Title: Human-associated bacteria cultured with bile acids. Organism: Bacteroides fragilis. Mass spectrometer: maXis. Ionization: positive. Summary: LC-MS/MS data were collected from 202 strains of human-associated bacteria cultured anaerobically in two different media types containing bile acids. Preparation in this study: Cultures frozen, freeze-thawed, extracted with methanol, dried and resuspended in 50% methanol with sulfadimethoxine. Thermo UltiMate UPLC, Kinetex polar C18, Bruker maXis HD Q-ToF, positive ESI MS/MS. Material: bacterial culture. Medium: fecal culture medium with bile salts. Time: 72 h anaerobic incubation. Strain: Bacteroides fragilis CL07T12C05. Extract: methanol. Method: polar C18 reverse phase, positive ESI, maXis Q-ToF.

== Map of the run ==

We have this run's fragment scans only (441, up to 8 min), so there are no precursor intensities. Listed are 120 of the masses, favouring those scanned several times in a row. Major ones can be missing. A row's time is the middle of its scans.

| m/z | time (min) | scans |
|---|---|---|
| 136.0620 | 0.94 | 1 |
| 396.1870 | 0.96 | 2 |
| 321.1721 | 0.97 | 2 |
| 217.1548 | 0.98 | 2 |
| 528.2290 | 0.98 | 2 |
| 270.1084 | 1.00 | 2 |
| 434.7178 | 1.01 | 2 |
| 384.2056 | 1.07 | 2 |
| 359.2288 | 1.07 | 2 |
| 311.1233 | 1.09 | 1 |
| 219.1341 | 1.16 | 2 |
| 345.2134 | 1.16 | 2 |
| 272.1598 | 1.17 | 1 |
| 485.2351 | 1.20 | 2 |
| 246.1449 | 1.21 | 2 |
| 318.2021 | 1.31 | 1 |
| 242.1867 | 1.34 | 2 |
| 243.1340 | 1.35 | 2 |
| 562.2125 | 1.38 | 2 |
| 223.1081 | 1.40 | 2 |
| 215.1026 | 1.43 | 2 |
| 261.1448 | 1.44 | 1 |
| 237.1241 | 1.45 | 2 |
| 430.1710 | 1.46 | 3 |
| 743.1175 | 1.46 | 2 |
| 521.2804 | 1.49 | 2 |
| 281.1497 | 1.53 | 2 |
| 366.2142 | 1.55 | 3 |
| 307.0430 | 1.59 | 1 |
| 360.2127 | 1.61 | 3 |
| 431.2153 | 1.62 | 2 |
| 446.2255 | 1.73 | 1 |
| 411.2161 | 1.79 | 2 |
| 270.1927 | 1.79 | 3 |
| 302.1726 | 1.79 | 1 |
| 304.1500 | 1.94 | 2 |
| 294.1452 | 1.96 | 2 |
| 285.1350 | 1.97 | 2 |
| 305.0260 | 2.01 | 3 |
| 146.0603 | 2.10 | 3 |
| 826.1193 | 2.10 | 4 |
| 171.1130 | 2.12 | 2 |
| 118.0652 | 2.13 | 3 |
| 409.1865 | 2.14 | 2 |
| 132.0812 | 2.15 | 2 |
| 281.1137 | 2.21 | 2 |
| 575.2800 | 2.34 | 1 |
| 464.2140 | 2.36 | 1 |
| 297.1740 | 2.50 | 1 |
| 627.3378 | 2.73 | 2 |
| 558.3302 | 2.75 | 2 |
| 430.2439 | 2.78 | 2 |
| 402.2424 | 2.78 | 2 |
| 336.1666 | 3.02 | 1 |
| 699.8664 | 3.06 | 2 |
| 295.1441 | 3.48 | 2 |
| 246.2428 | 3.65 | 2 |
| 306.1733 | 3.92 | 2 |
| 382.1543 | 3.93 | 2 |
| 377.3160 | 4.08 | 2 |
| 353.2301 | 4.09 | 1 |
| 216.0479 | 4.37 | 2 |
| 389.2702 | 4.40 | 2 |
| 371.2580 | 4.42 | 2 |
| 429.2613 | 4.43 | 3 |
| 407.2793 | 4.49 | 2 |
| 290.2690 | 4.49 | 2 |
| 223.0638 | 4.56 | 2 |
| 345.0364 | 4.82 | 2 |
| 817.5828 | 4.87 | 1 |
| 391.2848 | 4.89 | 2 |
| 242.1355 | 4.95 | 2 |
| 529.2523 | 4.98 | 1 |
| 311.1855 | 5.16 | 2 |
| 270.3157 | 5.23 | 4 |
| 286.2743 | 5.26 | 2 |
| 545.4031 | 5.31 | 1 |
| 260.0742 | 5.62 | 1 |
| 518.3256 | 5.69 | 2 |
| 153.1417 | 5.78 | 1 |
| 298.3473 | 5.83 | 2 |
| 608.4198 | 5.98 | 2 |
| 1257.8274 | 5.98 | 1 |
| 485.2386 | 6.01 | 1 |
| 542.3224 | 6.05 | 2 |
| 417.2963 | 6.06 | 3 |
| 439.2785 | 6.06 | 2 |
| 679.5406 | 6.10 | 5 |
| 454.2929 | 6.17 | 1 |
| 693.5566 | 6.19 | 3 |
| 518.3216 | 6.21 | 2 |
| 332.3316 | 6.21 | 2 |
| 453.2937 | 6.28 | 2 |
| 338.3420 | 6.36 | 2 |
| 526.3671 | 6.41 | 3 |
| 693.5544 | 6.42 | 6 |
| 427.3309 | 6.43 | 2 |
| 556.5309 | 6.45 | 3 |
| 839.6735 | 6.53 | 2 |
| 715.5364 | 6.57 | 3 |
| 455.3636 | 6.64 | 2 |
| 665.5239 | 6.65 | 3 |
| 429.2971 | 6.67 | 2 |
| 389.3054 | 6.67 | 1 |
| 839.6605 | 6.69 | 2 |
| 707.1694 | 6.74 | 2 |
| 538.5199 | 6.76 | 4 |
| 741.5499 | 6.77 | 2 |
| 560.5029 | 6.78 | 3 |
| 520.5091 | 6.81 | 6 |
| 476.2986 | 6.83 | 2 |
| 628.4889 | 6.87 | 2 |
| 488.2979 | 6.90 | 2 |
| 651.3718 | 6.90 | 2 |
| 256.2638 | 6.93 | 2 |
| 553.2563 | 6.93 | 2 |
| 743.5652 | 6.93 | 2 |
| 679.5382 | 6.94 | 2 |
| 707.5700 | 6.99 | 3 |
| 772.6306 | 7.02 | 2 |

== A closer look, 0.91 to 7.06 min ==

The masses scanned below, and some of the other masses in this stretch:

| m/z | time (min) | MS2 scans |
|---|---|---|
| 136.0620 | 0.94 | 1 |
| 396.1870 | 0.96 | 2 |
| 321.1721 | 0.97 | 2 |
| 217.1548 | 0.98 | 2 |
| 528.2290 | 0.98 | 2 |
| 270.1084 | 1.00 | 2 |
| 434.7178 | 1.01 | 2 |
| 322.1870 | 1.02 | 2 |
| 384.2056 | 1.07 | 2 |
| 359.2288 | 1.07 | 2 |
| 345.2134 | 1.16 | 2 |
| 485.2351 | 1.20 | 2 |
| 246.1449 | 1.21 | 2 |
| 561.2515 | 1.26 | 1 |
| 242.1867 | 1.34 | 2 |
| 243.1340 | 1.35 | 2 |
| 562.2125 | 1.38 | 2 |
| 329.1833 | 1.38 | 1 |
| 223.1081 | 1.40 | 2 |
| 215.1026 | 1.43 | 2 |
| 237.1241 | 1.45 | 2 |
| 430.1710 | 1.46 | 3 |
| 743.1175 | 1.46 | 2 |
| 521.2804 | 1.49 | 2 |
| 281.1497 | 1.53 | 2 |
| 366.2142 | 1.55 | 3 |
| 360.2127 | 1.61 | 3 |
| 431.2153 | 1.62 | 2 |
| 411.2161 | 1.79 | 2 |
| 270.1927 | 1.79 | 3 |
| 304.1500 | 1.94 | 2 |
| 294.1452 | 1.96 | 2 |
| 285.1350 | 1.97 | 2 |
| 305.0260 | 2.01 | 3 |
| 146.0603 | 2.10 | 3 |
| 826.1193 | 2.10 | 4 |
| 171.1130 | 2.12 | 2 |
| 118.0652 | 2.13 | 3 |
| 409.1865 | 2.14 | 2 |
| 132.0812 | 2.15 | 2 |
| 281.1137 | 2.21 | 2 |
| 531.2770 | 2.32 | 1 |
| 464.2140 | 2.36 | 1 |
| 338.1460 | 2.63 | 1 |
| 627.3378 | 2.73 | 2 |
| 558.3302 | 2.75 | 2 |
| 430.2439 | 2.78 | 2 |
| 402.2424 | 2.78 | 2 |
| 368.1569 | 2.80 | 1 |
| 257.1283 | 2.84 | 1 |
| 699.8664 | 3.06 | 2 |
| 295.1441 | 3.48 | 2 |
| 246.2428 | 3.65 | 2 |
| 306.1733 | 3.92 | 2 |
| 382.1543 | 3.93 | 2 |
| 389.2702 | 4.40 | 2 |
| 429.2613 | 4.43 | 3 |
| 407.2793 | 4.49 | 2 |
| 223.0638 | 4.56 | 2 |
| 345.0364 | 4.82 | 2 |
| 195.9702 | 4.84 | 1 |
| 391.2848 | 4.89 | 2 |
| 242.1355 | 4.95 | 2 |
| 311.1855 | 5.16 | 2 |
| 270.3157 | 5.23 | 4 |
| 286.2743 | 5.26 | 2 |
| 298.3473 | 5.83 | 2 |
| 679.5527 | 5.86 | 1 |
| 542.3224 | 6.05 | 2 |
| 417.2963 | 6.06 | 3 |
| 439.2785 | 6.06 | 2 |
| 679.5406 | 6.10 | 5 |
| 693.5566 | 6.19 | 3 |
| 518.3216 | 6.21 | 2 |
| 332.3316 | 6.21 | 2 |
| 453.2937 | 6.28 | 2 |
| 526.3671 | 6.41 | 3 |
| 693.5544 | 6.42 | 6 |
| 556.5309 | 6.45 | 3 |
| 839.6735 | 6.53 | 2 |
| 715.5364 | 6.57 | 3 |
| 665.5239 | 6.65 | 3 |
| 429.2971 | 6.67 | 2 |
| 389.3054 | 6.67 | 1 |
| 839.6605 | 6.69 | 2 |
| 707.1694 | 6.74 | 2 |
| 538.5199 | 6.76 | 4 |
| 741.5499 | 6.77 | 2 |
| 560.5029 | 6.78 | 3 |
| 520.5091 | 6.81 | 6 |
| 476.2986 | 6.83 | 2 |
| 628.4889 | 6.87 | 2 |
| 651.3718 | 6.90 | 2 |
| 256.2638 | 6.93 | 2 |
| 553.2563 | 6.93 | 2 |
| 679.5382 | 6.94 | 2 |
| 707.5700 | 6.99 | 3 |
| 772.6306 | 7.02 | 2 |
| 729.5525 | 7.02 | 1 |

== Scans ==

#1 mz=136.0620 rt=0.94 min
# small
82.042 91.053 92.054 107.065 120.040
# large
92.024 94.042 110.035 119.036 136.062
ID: Tentative composition C5H6N5+. The call may need more than this one scan.

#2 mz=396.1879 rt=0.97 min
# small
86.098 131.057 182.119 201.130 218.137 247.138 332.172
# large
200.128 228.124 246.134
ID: Ion C16H30NO10+, likely [M+H]+ of C16H29NO10; structure open. Confidence 0.80.
Annotated peaks: m/z 246.134 C11H20NO5+ loss of C5H10O5 | m/z 200.128 C10H18NO3+ loss of C6H12O7

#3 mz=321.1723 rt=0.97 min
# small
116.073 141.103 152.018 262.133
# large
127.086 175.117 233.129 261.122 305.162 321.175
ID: By mass alone: 127.086 C6H11N2O+. No formula scored well. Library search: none.

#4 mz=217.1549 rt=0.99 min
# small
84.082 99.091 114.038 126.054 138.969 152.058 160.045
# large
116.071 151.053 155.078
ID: Tentative composition C10H21N2O3+. Confidence 0.60.
Annotated peaks: m/z 116.071 C5H10NO2+ loss of C5H11NO | m/z 99.091 C5H11N2+ loss of C5H10O3

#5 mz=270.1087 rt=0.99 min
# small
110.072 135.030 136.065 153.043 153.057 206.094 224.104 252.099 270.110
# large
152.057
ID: Tentative composition C11H16N3O5+. Another ion of the same compound would help confirm this.

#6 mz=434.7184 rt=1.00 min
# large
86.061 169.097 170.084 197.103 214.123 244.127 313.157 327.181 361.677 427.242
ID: By mass alone: 169.097 C8H13N2O2+. No formula scored well. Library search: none.

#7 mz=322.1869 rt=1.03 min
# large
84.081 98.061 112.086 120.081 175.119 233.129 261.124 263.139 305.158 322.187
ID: Tentative composition C15H24N5O3+. Confidence 0.69. Likely class: Carboxylic acids and derivatives.
Candidates for C15H23N5O3 [M+H]+, with the chance of each: N=C(N)NCCCC(NC(=O)C(N)Cc1ccccc1)C(=O)O, p=0.11 | other, p=0.89
Annotated peaks: m/z 322.187 C15H24N5O3+ precursor | m/z 263.139 C14H19N2O3+ loss of CH5N3 | m/z 261.124 C14H17N2O3+ loss of CH7N3 | m/z 233.129 C13H17N2O2+ loss of C2H7N3O | m/z 175.119 C6H15N4O2+ loss of C9H9NO | m/z 120.081 C8H10N+ | m/z 112.086 C5H10N3+ | m/z 84.081 C5H10N+

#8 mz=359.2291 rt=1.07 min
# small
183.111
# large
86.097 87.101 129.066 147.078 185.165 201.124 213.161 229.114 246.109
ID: Tentative composition C16H31N4O5+. Confidence 0.59.
Candidates for C16H30N4O5 [M+H]+, with the chance of each: Leu-Val-Gln, CC(C)CC(N)C(=O)NC(C(=O)NC(CCC(N)=O)C(=O)O)C(C)C, p=0.34 | Val-Ile-Gln, CCC(C)C(NC(=O)C(N)C(C)C)C(=O)NC(CCC(N)=O)C(=O)O, p=0.05 | other, p=0.61
Annotated peaks: m/z 246.109 C9H16N3O5+ loss of C7H15N | m/z 213.161 C11H21N2O2+ loss of C5H10N2O3 | m/z 201.124 C9H17N2O3+ loss of C7H14N2O2 | m/z 185.165 C10H21N2O+ loss of C6H10N2O4 | m/z 129.066 C5H9N2O2+ | m/z 86.097 C5H12N+

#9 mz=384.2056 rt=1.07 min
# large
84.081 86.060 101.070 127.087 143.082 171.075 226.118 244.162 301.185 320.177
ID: By mass alone: 143.082 C6H11N2O2+, 127.087 C6H11N2O+, 86.060 C4H8NO+, 84.081 C5H10N+. Possible markers: 84.081 (lysine or pipecolate immonium). No formula scored well. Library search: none.

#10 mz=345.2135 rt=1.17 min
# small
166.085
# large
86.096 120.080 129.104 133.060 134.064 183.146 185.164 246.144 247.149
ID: Tentative composition C15H29N4O5+. The call may need more than this one scan. Confidence 0.72.
Candidates for C15H28N4O5 [M+H]+, with the chance of each: Val-Asn-Leu, CC(C)CC(NC(=O)C(CC(N)=O)NC(=O)C(N)C(C)C)C(=O)O, p=0.09 | Val-Asn-Ile, CCC(C)C(NC(=O)C(CC(N)=O)NC(=O)C(N)C(C)C)C(=O)O, p=0.03 | other, p=0.88
Annotated peaks: m/z 246.144 C10H20N3O4+ loss of C5H9NO | m/z 185.164 C10H21N2O+ loss of C5H8N2O4 | m/z 86.096 C5H12N+

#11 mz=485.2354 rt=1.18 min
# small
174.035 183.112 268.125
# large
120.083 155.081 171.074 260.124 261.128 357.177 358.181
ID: Tentative composition C20H33N6O8+. This scan alone may not settle the call. Confidence 0.72.
Annotated peaks: m/z 357.177 C15H25N4O6+ loss of C5H8N2O2 | m/z 268.125 C7H18N5O6+ | m/z 260.124 C10H18N3O5+ | m/z 183.112 C7H13N5O+• | m/z 155.081 C5H9N5O+•

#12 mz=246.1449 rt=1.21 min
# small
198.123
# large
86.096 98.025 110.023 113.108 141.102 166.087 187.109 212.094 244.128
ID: [M+H]+ of C10H19N3O4; a weak lead is Asn-Leu, CC(C)CC(NC(=O)C(N)CC(N)=O)C(=O)O or something close to it. Confidence 0.62. Likely class: Carboxylic acids and derivatives.
Annotated peaks: m/z 166.087 C9H12NO2+ | m/z 141.102 C7H13N2O+ loss of C3H7NO3 | m/z 113.108 C6H13N2+ loss of C4H7NO4 | m/z 110.023 C5H4NO2+ | m/z 86.096 C5H12N+ loss of C5H8N2O4

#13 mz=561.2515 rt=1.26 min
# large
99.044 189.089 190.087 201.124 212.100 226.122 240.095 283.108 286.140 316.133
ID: By mass alone: 99.044 C5H7O2+. No formula scored well. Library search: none.

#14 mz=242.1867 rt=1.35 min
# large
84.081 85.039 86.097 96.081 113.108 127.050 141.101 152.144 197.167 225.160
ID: Tentative composition C12H24N3O2+. This scan alone may not settle the call. Confidence 0.89.
Candidates, with the chance of each: H-Lys-Leu-OH, CC(C)CC(NC(=O)C(N)CCCCN)C(=O)O as [M+H-H2O]+, p=0.28 | 3-(4-aminobutyl)-6-(2-methylpropyl)piperazine-2,5-dione, CC(C)CC1NC(=O)C(CCCCN)NC1=O as [M+H]+, p=0.05 | other, p=0.67
Annotated peaks: m/z 225.160 C12H21N2O2+ loss of NH3 | m/z 152.144 C10H18N+ loss of C2H6N2O2 | m/z 127.050 C5H7N2O2+ loss of C7H17N | m/z 113.108 C6H13N2+ loss of C6H11NO2 | m/z 96.081 C6H10N+ loss of C6H14N2O2 | m/z 86.097 C5H12N+ loss of C7H12N2O2 | m/z 85.039 C3H5N2O+ loss of C9H19NO | m/z 84.081 C5H10N+ loss of C7H14N2O2

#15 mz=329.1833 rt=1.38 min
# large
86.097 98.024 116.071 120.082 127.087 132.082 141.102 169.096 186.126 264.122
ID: Ion C14H25N4O5+, likely [M+H]+ of C14H24N4O5; structure open. This scan alone may not settle the call. Confidence 0.70.
Candidates for C14H24N4O5 [M+H]+, with the chance of each: Asn-Val-Pro, CC(C)C(NC(=O)C(N)CC(N)=O)C(=O)N1CCCC1C(=O)O, p=0.29 | other, p=0.71
Annotated peaks: m/z 264.122 C12H16N4O3+• | m/z 169.096 C8H13N2O2+ loss of C6H12N2O3 | m/z 141.102 C7H13N2O+ loss of C7H12N2O4 | m/z 132.082 C9H10N+ loss of C5H15N3O5 | m/z 127.087 C6H11N2O+ | m/z 120.082 C8H10N+ | m/z 116.071 C5H10NO2+ | m/z 98.024 C4H4NO2+ | m/z 86.097 C5H12N+

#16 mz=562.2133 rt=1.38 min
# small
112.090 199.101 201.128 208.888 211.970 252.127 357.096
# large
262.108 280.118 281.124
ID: Tentative composition C24H36NO14+. This scan alone may not settle the call.

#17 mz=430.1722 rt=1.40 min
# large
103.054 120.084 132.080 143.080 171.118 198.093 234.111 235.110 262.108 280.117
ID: Composition C19H28NO10+; not identified further. This scan alone may not settle the call.

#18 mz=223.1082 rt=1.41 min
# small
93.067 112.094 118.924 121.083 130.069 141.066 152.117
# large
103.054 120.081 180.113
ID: Ion C11H15N2O3+, likely [M+H]+ of C11H14N2O3; structure open. Confidence 0.88. Likely class: Carboxylic acids and derivatives.
Candidates for C11H14N2O3 [M+H]+, with the chance of each: Glycyl-phenylalanine, NCC(=O)NC(Cc1ccccc1)C(=O)O, p=0.07 | 2-(methylcarbamoylamino)-3-phenylpropanoic acid, CNC(=O)NC(Cc1ccccc1)C(=O)O, p=0.04 | other, p=0.89
Annotated peaks: m/z 120.081 C8H10N+ loss of C3H5NO3 | m/z 103.054 C8H7+ loss of C3H8N2O3 | m/z 93.067 C2H9N2O2+ loss of C9H6O

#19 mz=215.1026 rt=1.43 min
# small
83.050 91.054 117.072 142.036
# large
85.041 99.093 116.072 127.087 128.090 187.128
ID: Ion C9H15N2O4+, likely [M+H]+ of C9H14N2O4; structure open. Confidence 0.81. Likely class: Carboxylic acids and derivatives.
Annotated peaks: m/z 127.087 C6H11N2O+ loss of C3H4O3 | m/z 116.072 C5H10NO2+ loss of C4H5NO2 | m/z 99.093 C5H11N2+ loss of C4H4O4 | m/z 91.054 C7H7+ loss of C2H8N2O4

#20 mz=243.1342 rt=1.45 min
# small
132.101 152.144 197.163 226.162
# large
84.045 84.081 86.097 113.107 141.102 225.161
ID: Tentative composition C11H19N2O4+. This scan alone may not settle the call. Confidence 0.88.
Annotated peaks: m/z 152.144 C10H18N+ loss of CHNO4 | m/z 141.102 C7H13N2O+ loss of C4H6O3 | m/z 113.107 C6H13N2+ loss of C5H6O4 | m/z 86.097 C5H12N+ loss of C6H7NO4 | m/z 84.081 C5H10N+ loss of C6H9NO4 | m/z 84.045 C4H6NO+ loss of C7H13NO3

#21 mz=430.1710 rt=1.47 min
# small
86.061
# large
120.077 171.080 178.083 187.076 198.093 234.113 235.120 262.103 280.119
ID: Ion C19H28NO10+, likely [M+H]+ of C19H27NO10; structure open. This scan alone may not settle the call. Confidence 0.91.
Annotated peaks: m/z 280.119 C14H18NO5+ loss of C5H10O5 | m/z 235.120 C13H17NO3+• | m/z 234.113 C13H16NO3+ loss of C6H12O7 | m/z 187.076 C12H11O2+ | m/z 171.080 C12H11O+

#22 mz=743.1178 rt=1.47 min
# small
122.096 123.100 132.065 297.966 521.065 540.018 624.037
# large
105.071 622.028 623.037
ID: By mass alone: 132.065 C5H10NO3+, 122.096 C8H12N+. No formula scored well. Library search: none.

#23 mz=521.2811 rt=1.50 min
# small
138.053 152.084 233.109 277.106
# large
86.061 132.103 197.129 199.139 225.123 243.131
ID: Tentative composition C22H41N4O10+. Another ion of the same compound would help confirm this. Confidence 0.56.
Annotated peaks: m/z 277.106 C13H15N3O4+• | m/z 225.123 C11H17N2O3+ | m/z 197.129 C10H17N2O2+ | m/z 132.103 C6H14NO2+ | m/z 86.061 C4H8NO+

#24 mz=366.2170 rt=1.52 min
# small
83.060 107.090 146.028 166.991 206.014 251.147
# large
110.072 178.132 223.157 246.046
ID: No formula scored well. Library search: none.

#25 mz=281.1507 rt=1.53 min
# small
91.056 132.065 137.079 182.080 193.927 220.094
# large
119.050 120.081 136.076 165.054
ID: Tentative composition C14H21N2O4+. This scan alone may not settle the call. Confidence 0.73.
Candidates for C14H20N2O4 [M+H]+, with the chance of each: 2-(butylcarbamoylamino)-3-(4-hydroxyphenyl)propanoic acid, CCCCNC(=O)NC(Cc1ccc(O)cc1)C(=O)O, p=0.06 | 2-(3-aminopentanoylamino)-3-(4-hydroxyphenyl)propanoic acid, CCC(N)CC(=O)NC(Cc1ccc(O)cc1)C(=O)O, p=0.04 | CC(C)CNC(=O)NC(Cc1ccc(O)cc1)C(=O)O, p=0.03 | CCC(C)NC(=O)NC(Cc1ccc(O)cc1)C(=O)O, p=0.03 | other, p=0.84
Annotated peaks: m/z 165.054 C9H9O3+ loss of C5H12N2O | m/z 136.076 C8H10NO+ loss of C6H11NO3 | m/z 132.065 C5H10NO3+ loss of C9H11NO | m/z 120.081 C8H10N+ loss of C6H11NO4 | m/z 119.050 C8H7O+ loss of C6H14N2O3

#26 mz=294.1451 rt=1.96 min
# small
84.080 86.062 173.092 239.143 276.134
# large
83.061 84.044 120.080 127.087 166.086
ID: Ion C14H20N3O4+, likely [M+H]+ of C14H19N3O4; structure open. Confidence 0.94. Likely class: Carboxylic acids and derivatives.
Candidates for C14H19N3O4 [M+H]+, with the chance of each: Gln-Phe, NC(=O)CCC(N)C(=O)NC(Cc1ccccc1)C(=O)O, p=0.23 | NC(=O)C(Cc1ccccc1)NC(=O)CCC(N)C(=O)O, p=0.06 | other, p=0.71
Annotated peaks: m/z 276.134 C14H18N3O3+ loss of H2O | m/z 173.092 C7H13N2O3+ loss of C7H7NO | m/z 166.086 C9H12NO2+ loss of C5H8N2O2 | m/z 127.087 C6H11N2O+ loss of C8H9NO3 | m/z 120.080 C8H10N+ loss of C6H10N2O4 | m/z 84.080 C5H10N+ | m/z 84.044 C4H6NO+ | m/z 83.061 C4H7N2+

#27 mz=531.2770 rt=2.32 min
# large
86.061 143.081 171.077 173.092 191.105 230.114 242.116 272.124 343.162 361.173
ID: Ion C22H39N6O9+, likely [M+H]+ of C22H38N6O9; structure open. Confidence 0.94. Likely class: Carboxylic acids and derivatives.
Annotated peaks: m/z 361.173 C16H27NO8+• | m/z 272.124 C11H18N3O5+ | m/z 230.114 C9H16N3O4+ | m/z 191.105 C8H11N6+ | m/z 173.092 C7H13N2O3+ | m/z 171.077 C7H11N2O3+ | m/z 143.081 C6H11N2O2+ | m/z 86.061 C4H8NO+

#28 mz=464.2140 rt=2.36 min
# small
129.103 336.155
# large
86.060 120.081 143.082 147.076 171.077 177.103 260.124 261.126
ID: Ion C21H30N5O7+, likely [M+H]+ of C21H29N5O7; structure open. Confidence 0.94.
Candidates for C21H29N5O7 [M+H]+, with the chance of each: CC(NC(=O)CN)C(=O)N1CC(O)CC1C(=O)NCC(=O)NC(Cc1ccccc1)C(=O)O (in silico), p=0.11 | other, p=0.89
Annotated peaks: m/z 260.124 C10H18N3O5+ | m/z 177.103 C10H13N2O+ | m/z 171.077 C7H11N2O3+ | m/z 147.076 C5H11N2O3+ | m/z 143.082 C6H11N2O2+ | m/z 129.103 C6H13N2O+ | m/z 120.081 C8H10N+ | m/z 86.060 C4H8NO+

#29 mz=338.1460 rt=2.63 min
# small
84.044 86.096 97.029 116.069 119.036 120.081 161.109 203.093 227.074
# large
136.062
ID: Ion C14H20N5O5+, likely [M+H]+ of C14H19N5O5; structure open. Confidence 1.00. Likely class: Purine nucleosides.
Candidates for C14H19N5O5 [M+H]+, with the chance of each: CC(C)C(=O)OCC1OC(n2cnc3c(N)ncnc32)C(O)C1O, p=0.45 | CCCC(=O)OCC1OC(n2cnc3c(N)ncnc32)C(O)C1O, p=0.25 | CCCC(=O)OC1C(O)C(CO)OC1n1cnc2c(N)ncnc21, p=0.03 | other, p=0.27
Annotated peaks: m/z 203.093 C10H11N4O+ loss of C4H9NO4 | m/z 136.062 C5H6N5+ | m/z 120.081 C8H10N+ | m/z 97.029 C5H5O2+ | m/z 86.096 C5H12N+

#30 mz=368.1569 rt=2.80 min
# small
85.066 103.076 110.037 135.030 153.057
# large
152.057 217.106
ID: Ion C15H22N5O6+, likely [M+H]+ of C15H21N5O6; structure open. Confidence 0.99. Likely class: Purine nucleosides.
Candidates for C15H21N5O6 [M+H]+, with the chance of each: CC(C)CC(=O)Nc1nc2c(ncn2C2OC(CO)C(O)C2O)c(=O)[nH]1 (in silico), p=0.13 | CCC(C)C(=O)Nc1nc2c(ncn2C2OC(CO)C(O)C2O)c(=O)[nH]1 (in silico), p=0.06 | CCCCC(=O)Nc1nc2c(ncn2C2OC(CO)C(O)C2O)c(=O)[nH]1 (in silico), p=0.04 | other, p=0.77
Annotated peaks: m/z 152.057 C5H6N5O+ | m/z 135.030 C5H3N4O+

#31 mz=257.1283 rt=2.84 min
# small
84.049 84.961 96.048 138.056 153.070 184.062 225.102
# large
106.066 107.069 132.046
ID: Composition C15H17N2O2+; not identified further. Confidence 0.91. Likely class: Benzene and substituted derivatives.
Annotated peaks: m/z 225.102 C14H13N2O+ loss of CH4O | m/z 153.070 C12H9+ loss of C3H8N2O2 | m/z 106.066 C7H8N+ loss of C8H9NO2

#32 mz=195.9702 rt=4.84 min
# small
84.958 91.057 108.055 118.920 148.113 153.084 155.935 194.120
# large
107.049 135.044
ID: No formula scored well. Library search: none.

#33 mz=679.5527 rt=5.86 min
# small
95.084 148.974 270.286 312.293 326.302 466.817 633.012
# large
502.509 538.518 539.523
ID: Likely inorganic or metal-containing ion. Confidence 0.65.

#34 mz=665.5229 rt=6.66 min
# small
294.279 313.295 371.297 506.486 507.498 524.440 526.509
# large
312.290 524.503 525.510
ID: Ion C35H74N2O7P+, likely [M+H]+ of C35H73N2O7P; structure open. Confidence 0.94. Likely class: Organic phosphoric acids and derivatives.
Annotated peaks: m/z 524.503 C33H66NO3+ loss of C2H8NO4P | m/z 312.290 C19H38NO2+ | m/z 294.279 C19H36NO+

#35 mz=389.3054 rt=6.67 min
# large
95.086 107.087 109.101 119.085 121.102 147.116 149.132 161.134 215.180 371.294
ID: Composition C25H41O3+; not identified further. Confidence 1.00. Likely class: Steroids and steroid derivatives.
Candidates for C25H42O4 [M+H-H2O]+, with the chance of each: Methyl Deoxycholate, COC(=O)CCC(C)C1CCC2C3CCC4CC(O)CCC4(C)C3CC(O)C12C, p=0.23 | COC1CCC2(C)C(CCC3C2CC(O)C2(C)C(C(C)CCC(=O)O)CCC32)C1, p=0.03 | other, p=0.74
Annotated peaks: m/z 371.294 C25H39O2+ loss of H2O | m/z 215.180 C16H23+ loss of C9H18O3 | m/z 149.132 C11H17+ | m/z 121.102 C9H13+ | m/z 119.085 C9H11+ | m/z 109.101 C8H13+ | m/z 107.087 C8H11+ | m/z 95.086 C7H11+

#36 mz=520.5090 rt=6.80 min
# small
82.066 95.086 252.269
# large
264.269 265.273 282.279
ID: Composition C34H66NO2+; not identified further. Confidence 1.00. Likely class: Sphingolipids.
Annotated peaks: m/z 282.279 C18H36NO+ | m/z 264.269 C18H34N+ | m/z 252.269 C17H34N+ | m/z 82.066 C5H8N+

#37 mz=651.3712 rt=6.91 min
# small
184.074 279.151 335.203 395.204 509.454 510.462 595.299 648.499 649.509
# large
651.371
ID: No formula scored well. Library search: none.

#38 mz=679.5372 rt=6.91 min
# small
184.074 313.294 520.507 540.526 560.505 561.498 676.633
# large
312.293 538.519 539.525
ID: Composition C36H76N2O7P+; not identified further. Confidence 0.99. Likely class: Organic phosphoric acids and derivatives.
Annotated peaks: m/z 538.519 C34H68NO3+ loss of C2H8NO4P | m/z 184.074 C5H15NO4P+

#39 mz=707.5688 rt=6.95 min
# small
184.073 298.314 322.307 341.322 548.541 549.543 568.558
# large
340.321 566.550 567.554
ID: Composition C38H80N2O7P+; not identified further. Confidence 0.96. Likely class: Organic phosphoric acids and derivatives.
Annotated peaks: m/z 566.550 C36H72NO3+ loss of C2H8NO4P | m/z 548.541 C36H70NO2+ | m/z 340.321 C21H42NO2+ | m/z 184.073 C5H15NO4P+

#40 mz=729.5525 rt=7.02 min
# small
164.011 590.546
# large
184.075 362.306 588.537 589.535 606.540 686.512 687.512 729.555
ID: Tentative composition C38H79N2NaO7P+. Confidence 0.89. Likely class: Organic phosphoric acids and derivatives.
Annotated peaks: m/z 729.555 C38H79N2NaO7P+ precursor | m/z 686.512 C36H74NNaO7P+ loss of C2H5N | m/z 362.306 C23H40NO2+ | m/z 184.075 C12H10NO+

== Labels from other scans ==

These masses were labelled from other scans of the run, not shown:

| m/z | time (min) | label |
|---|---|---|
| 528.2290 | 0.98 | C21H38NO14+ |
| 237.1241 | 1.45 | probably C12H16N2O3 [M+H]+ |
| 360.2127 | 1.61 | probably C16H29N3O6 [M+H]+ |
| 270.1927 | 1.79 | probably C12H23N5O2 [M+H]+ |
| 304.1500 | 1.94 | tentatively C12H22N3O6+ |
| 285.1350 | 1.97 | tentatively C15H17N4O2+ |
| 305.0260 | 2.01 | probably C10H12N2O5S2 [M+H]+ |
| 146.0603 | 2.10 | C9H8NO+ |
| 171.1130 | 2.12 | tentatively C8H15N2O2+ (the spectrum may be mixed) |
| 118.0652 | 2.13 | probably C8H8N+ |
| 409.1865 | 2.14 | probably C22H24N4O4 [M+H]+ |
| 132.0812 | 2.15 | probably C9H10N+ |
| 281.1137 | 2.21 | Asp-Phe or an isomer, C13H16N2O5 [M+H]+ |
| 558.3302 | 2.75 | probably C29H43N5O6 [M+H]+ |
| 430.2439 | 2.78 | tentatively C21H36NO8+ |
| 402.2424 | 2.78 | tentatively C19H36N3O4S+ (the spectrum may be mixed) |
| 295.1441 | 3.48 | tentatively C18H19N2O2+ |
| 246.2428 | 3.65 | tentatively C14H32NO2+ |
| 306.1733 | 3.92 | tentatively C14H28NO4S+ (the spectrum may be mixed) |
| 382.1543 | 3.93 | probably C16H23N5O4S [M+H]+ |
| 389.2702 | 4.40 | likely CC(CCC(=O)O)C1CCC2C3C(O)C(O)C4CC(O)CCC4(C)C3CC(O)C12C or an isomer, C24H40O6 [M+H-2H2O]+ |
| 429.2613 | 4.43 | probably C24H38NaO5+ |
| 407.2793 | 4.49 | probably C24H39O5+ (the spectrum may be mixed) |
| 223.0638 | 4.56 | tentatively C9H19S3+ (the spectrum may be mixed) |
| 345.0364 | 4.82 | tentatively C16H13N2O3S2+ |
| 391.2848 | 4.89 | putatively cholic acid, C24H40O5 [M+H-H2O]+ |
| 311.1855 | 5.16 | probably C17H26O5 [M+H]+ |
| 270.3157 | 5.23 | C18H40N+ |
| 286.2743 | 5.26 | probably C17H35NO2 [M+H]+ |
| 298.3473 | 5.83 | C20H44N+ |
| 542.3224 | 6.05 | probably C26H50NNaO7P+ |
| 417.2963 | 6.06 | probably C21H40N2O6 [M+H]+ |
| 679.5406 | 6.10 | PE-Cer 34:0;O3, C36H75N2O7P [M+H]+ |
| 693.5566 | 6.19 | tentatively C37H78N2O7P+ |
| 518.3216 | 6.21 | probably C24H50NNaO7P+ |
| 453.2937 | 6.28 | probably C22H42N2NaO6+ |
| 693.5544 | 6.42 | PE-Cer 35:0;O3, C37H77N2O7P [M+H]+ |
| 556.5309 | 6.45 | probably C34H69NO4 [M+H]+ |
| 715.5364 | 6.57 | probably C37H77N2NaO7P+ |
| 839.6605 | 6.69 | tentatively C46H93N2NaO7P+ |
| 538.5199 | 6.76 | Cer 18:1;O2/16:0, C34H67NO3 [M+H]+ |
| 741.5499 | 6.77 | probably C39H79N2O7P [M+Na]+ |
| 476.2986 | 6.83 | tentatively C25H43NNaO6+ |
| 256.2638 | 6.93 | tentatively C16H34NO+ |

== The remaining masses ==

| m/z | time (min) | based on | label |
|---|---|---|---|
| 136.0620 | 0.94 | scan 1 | tentatively C5H6N5+ |
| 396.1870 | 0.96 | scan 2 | probably C16H29NO10 [M+H]+ |
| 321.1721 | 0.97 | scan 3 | unlabelled |
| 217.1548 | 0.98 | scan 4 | tentatively C10H21N2O3+ |
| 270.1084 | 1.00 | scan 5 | tentatively C11H16N3O5+ |
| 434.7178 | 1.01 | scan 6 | unlabelled |
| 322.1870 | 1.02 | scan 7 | tentatively C15H24N5O3+ |
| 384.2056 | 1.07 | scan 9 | unlabelled |
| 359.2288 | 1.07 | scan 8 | tentatively C16H31N4O5+ |
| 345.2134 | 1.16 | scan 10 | tentatively C15H29N4O5+ |
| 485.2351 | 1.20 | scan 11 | tentatively C20H33N6O8+ |
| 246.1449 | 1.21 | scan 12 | tentatively Asn-Leu or an isomer, C10H19N3O4 [M+H]+ |
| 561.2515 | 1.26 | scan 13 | unlabelled |
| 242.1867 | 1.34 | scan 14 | tentatively C12H24N3O2+ |
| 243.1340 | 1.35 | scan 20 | tentatively C11H19N2O4+ |
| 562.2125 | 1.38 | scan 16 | tentatively C24H36NO14+ |
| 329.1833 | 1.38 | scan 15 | probably C14H24N4O5 [M+H]+ |
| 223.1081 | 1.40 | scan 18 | probably C11H14N2O3 [M+H]+ |
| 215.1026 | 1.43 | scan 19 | probably C9H14N2O4 [M+H]+ |
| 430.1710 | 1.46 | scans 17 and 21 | probably C19H27NO10 [M+H]+ |
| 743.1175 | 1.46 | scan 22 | unlabelled |
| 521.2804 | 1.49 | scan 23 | tentatively C22H41N4O10+ |
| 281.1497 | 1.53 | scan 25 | tentatively C14H21N2O4+ |
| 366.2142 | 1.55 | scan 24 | unlabelled |
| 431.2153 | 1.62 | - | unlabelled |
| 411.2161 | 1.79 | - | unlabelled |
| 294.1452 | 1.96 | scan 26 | probably C14H19N3O4 [M+H]+ |
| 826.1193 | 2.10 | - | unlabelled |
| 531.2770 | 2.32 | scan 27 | probably C22H38N6O9 [M+H]+ |
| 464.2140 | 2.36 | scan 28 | probably C21H29N5O7 [M+H]+ |
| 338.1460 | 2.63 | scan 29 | probably C14H19N5O5 [M+H]+ |
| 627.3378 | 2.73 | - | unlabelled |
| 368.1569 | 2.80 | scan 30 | probably C15H21N5O6 [M+H]+ |
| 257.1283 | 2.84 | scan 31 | C15H17N2O2+ |
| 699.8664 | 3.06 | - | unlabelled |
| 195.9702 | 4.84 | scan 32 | unlabelled |
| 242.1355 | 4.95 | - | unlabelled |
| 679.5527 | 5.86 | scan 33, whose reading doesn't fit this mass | unlabelled |
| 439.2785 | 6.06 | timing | probably [M+Na]+ of the molecule that gives 417.2963 (C21H40N2O6) |
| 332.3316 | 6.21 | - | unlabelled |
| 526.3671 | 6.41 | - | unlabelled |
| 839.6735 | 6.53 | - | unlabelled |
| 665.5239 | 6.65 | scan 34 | probably C35H73N2O7P [M+H]+ |
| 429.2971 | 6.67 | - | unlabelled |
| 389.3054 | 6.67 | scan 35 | C25H41O3+ |
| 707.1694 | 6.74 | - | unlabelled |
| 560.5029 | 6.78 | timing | probably [M+Na]+ of the molecule that gives 538.5199 (Cer 18:1;O2/16:0) |
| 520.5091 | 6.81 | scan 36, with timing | probably [M+H-H2O]+ of the molecule that gives 538.5199 (Cer 18:1;O2/16:0) |
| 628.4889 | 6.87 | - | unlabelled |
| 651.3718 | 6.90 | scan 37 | unlabelled |
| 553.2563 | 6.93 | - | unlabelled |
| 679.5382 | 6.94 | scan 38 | C36H76N2O7P+ |
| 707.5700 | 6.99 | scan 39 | C38H80N2O7P+ |
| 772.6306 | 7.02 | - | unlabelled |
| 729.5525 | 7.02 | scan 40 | tentatively C38H79N2NaO7P+ |

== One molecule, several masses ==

- At 6.06 min, 2 masses probably come from one molecule, C21H40N2O6: 417.2963 [M+H]+ and 439.2785 [M+Na]+.
- At 6.76 min, 3 masses probably come from one molecule, Cer 18:1;O2/16:0 (C34H67NO3): 538.5199 [M+H]+, 560.5029 [M+Na]+ and 520.5091 [M+H-H2O]+.